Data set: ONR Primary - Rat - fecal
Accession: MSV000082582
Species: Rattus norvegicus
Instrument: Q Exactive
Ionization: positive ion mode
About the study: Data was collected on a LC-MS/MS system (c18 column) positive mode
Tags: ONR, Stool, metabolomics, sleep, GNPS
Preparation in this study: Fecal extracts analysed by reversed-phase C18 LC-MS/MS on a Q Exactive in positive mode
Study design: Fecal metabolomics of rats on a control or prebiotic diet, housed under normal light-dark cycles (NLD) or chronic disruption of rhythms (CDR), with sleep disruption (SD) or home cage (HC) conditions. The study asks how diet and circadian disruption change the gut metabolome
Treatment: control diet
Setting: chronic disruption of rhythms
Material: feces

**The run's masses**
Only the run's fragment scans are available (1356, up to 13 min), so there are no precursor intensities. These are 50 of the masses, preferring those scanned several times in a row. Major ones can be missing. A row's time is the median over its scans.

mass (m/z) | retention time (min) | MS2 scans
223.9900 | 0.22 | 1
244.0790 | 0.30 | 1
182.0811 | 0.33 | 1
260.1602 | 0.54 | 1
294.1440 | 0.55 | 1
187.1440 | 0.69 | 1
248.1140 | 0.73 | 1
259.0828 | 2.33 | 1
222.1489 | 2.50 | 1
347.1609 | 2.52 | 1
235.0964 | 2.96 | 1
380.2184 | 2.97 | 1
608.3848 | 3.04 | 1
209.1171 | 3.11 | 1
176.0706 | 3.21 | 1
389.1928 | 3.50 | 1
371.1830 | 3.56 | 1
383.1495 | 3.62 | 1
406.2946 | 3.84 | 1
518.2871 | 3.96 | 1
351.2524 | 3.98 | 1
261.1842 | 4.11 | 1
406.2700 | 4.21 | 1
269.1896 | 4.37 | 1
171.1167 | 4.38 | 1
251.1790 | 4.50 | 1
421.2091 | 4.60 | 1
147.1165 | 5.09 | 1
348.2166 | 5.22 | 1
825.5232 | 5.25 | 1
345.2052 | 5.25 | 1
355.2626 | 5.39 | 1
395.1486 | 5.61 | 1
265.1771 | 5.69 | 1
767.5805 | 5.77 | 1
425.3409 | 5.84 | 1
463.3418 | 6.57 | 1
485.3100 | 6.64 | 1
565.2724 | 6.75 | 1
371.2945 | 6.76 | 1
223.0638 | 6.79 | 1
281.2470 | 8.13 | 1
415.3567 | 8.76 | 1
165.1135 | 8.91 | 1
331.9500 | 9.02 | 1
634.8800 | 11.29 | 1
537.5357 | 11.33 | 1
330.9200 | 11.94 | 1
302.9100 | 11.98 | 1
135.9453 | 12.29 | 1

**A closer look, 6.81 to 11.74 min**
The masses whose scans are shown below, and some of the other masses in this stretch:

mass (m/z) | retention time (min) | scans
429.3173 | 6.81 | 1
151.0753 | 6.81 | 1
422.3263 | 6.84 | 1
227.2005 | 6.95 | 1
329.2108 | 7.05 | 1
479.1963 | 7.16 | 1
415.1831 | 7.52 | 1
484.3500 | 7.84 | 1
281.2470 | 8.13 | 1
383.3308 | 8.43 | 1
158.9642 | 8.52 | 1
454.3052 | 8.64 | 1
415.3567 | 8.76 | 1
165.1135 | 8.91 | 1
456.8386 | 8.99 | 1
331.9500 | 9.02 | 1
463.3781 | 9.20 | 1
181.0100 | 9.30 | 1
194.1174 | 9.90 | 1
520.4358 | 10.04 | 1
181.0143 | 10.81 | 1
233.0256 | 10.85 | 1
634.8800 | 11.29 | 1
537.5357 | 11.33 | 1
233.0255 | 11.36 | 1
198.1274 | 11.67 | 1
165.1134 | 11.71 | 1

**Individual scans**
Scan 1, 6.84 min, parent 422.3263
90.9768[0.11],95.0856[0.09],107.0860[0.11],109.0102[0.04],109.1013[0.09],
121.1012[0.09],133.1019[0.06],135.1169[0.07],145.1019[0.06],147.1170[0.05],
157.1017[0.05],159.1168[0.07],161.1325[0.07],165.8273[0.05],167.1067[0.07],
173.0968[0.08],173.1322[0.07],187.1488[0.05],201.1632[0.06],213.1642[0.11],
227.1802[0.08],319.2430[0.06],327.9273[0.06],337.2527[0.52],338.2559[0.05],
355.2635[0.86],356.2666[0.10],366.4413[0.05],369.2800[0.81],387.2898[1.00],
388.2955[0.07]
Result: Ion C25H44NO4+, likely [M+NH4]+ of C25H40O4; structure open. Confidence 0.97. Class: Steroids and steroid derivatives.
Structure candidates for C25H40O4 [M+NH4]+, most likely first:
23% COC(=O)CCC(C)C1CCC2C3CCC4CC(=O)CCC4(C)C3CC(O)C12C
7% COC(=O)CCC(C)C1CCC2C3CCC4CC(O)CCC4(C)C3C3OC3C12C
5% COC(=O)CCC(C)C1CCC2C3CCC4CC(O)CCC4(C)C34OC4CC12C
5% 7b-Hydroxy-3-oxo-5b-cholan-24-oate, COC(=O)CCC(C)C1CCC2C3C(O)CC4CC(=O)CCC4(C)C3CCC12C
60% something else
Assigned peaks:
95.0856 C7H11+
107.0860 C8H11+
109.1013 C8H13+
121.1012 C9H13+
133.1019 C10H13+
135.1169 C10H15+
145.1019 C11H13+
147.1170 C11H15+
157.1017 C12H13+
159.1168 C12H15+
161.1325 C12H17+
167.1067 C10H15O2+
173.0968 C12H13O+
173.1322 C13H17+
187.1488 C14H19+
201.1632 C15H21+
213.1642 C16H21+
227.1802 C17H23+
319.2430 C24H31+
337.2527 C24H33O+
355.2635 C24H35O2+
369.2800 C25H37O2+ (2 H2O + NH3 lost)
387.2898 C25H39O3+ (H2O + NH3 lost)

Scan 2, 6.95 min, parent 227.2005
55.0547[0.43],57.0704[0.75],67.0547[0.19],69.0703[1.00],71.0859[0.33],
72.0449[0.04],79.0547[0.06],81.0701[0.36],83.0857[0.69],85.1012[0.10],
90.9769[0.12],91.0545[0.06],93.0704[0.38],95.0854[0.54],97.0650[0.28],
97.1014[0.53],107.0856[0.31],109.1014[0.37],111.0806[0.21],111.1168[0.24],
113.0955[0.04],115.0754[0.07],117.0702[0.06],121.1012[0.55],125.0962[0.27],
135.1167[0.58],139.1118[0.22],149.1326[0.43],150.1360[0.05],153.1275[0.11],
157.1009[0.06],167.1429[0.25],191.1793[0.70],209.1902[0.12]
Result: The ion is C14H27O2+. Confidence 1.00.
Assigned peaks:
55.0547 C4H7+
57.0704 C4H9+
67.0547 C5H7+
69.0703 C5H9+
71.0859 C5H11+
79.0547 C6H7+
81.0701 C6H9+
83.0857 C6H11+
85.1012 C6H13+
91.0545 C7H7+
93.0704 C7H9+
95.0854 C7H11+
97.0650 C6H9O+
97.1014 C7H13+
107.0856 C8H11+
109.1014 C8H13+
111.0806 C7H11O+
111.1168 C8H15+
113.0955 C7H13O+
115.0754 C6H11O2+
121.1012 C9H13+
125.0962 C8H13O+
139.1118 C9H15O+ (C5H12O lost)
149.1326 C11H17+
153.1275 C10H17O+ (C4H10O lost)
167.1429 C11H19O+ (C3H8O lost)
191.1793 C14H23+ (2 H2O lost)
209.1902 C14H25O+ (H2O lost)

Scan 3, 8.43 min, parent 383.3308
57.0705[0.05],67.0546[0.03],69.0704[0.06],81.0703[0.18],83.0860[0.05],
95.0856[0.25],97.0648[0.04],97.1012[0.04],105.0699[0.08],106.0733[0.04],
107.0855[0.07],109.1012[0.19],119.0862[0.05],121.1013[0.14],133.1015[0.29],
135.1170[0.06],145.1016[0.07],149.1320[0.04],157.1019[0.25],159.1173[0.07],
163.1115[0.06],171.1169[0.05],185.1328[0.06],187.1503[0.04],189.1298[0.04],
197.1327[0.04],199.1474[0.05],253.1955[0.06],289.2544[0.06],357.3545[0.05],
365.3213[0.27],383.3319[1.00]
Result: The ion is C27H43O+. Confidence 1.00. Class: Steroids and steroid derivatives.
Assigned peaks:
57.0705 C4H9+
67.0546 C5H7+
69.0704 C5H9+
81.0703 C6H9+
83.0860 C6H11+
95.0856 C7H11+
97.0648 C6H9O+
97.1012 C7H13+
105.0699 C8H9+
107.0855 C8H11+
109.1012 C8H13+
119.0862 C9H11+
121.1013 C9H13+
133.1015 C10H13+
135.1170 C10H15+
145.1016 C11H13+
149.1320 C11H17+
157.1019 C12H13+
159.1173 C12H15+
163.1115 C11H15O+
171.1169 C13H15+
185.1328 C14H17+
197.1327 C15H17+
199.1474 C15H19+
253.1955 C19H25+
365.3213 C27H41+ (H2O lost)
383.3319 C27H43O+ precursor

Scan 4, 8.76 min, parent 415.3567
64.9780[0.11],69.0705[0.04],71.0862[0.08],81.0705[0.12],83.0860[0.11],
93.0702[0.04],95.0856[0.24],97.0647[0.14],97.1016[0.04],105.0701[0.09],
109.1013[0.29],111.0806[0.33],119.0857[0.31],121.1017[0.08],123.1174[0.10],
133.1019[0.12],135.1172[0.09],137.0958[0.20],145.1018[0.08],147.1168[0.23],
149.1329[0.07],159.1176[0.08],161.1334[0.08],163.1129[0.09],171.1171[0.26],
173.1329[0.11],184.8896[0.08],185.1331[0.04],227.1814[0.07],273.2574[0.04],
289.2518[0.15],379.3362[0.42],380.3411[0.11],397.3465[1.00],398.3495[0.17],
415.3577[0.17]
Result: Ion C28H47O2+, likely [M+H]+ of C28H46O2; structure open. Confidence 0.88.
Assigned peaks:
69.0705 C5H9+
71.0862 C5H11+
81.0705 C6H9+
83.0860 C6H11+
95.0856 C7H11+
97.0647 C6H9O+
97.1016 C7H13+
105.0701 C8H9+
109.1013 C8H13+
111.0806 C7H11O+
119.0857 C9H11+
121.1017 C9H13+
123.1174 C9H15+
133.1019 C10H13+
135.1172 C10H15+
137.0958 C9H13O+
145.1018 C11H13+
147.1168 C11H15+
149.1329 C11H17+
159.1176 C12H15+
161.1334 C12H17+
171.1171 C13H15+
173.1329 C13H17+
185.1331 C14H17+
273.2574 C20H33+
289.2518 C20H33O+
379.3362 C28H43+ (2 H2O lost)
397.3465 C28H45O+ (H2O lost)
415.3577 C28H47O2+ precursor

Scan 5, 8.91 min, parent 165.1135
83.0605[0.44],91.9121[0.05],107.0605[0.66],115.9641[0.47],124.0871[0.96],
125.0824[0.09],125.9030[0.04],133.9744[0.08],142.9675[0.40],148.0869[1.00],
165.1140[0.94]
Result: Best ion formula, uncertain: C8H13N4+. Confidence 0.80.
Assigned peaks:
83.0605 C4H7N2+ (C4H6N2 lost)
107.0605 C6H7N2+ (C2H6N2 lost)
124.0871 C6H10N3+ (C2H3N lost)
125.0824 C5H9N4+ (C3H4 lost)
148.0869 C8H10N3+ (NH3 lost)
165.1140 C8H13N4+ precursor

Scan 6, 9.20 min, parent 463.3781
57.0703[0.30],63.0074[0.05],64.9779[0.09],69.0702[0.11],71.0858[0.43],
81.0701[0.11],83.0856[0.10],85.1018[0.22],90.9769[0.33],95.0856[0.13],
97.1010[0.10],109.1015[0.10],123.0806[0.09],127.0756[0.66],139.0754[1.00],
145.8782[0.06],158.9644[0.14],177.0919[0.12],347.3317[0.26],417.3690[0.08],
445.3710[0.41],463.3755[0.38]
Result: The ion is C29H51O4+. Confidence 0.98.
Assigned peaks:
57.0703 C4H9+
63.0074 CH3O3+
69.0702 C5H9+
71.0858 C5H11+
81.0701 C6H9+
83.0856 C6H11+
85.1018 C6H13+
95.0856 C7H11+
97.1010 C7H13+
109.1015 C8H13+
123.0806 C8H11O+
127.0756 C7H11O2+
139.0754 C8H11O2+
177.0919 C11H13O2+
347.3317 C24H43O+
463.3755 C29H51O4+ precursor

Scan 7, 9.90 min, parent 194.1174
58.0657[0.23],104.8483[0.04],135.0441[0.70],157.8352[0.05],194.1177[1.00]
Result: Ion C11H16NO2+, likely [M+H]+ of C11H15NO2; structure open. Confidence 0.90.
Structure candidates for C11H15NO2 [M+H]+, most likely first:
24% 1,3-Benzodioxolylbutanamine, CCC(N)Cc1ccc2c(c1)OCO2
6% 3-[[ethyl(methyl)amino]methyl]benzoic acid, CCN(C)Cc1cccc(C(=O)O)c1
3% CNC(C)Cc1cccc(C(=O)O)c1 (in silico)
67% something else
Assigned peaks:
58.0657 C3H8N+
135.0441 C8H7O2+ (C3H9N lost)
194.1177 C11H16NO2+ precursor

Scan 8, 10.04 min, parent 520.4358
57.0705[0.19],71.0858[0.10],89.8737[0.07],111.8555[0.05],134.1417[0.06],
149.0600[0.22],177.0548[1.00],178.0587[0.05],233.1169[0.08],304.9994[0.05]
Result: Ion C32H58NO4+, likely [M+NH4]+ of C32H54O4; structure open. Confidence 0.98.
Assigned peaks:
57.0705 C4H9+
71.0858 C5H11+
149.0600 C9H9O2+
177.0548 C10H9O3+
233.1169 C14H17O3+

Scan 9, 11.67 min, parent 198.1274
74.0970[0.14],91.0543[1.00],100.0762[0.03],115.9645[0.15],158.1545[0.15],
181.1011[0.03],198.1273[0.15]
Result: The ion is C14H16N+. Confidence 1.00. Class: Benzene and substituted derivatives.
Assigned peaks:
91.0543 C7H7+
198.1273 C14H16N+ precursor

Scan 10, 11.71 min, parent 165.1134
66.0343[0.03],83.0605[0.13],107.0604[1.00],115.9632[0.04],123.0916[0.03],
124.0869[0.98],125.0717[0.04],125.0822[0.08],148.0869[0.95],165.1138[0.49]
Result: The ion is C8H13N4+. Confidence 1.00.
Assigned peaks:
83.0605 C4H7N2+ (C4H6N2 lost)
107.0604 C6H7N2+ (C2H6N2 lost)
124.0869 C6H10N3+ (C2H3N lost)
125.0822 C5H9N4+ (C3H4 lost)
148.0869 C8H10N3+ (NH3 lost)
165.1138 C8H13N4+ precursor

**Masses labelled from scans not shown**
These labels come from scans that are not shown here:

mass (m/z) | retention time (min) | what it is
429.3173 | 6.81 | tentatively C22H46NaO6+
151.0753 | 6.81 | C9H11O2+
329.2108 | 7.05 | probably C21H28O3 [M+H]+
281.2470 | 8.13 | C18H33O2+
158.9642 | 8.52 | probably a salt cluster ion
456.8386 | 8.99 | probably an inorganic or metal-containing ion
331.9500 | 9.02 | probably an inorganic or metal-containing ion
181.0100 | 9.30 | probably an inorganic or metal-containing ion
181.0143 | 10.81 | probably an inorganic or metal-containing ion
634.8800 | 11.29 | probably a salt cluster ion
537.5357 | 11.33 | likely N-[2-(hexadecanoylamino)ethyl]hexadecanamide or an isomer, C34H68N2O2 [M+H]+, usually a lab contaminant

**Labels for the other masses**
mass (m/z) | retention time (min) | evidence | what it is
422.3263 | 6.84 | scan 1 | probably C25H40O4 [M+NH4]+
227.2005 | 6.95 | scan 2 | C14H27O2+
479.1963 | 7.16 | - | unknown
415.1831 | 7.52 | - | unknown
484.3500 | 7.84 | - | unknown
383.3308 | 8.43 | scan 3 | C27H43O+
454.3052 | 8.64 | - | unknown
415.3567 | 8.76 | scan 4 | probably C28H46O2 [M+H]+
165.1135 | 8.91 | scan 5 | tentatively C8H13N4+
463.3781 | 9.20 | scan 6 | C29H51O4+
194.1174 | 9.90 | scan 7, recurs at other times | probably C11H15NO2 [M+H]+ (perhaps background, or a peak's tail)
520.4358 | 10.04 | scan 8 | probably C32H54O4 [M+NH4]+
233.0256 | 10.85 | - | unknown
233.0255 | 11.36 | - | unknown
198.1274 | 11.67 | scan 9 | C14H16N+
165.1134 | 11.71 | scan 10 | C8H13N4+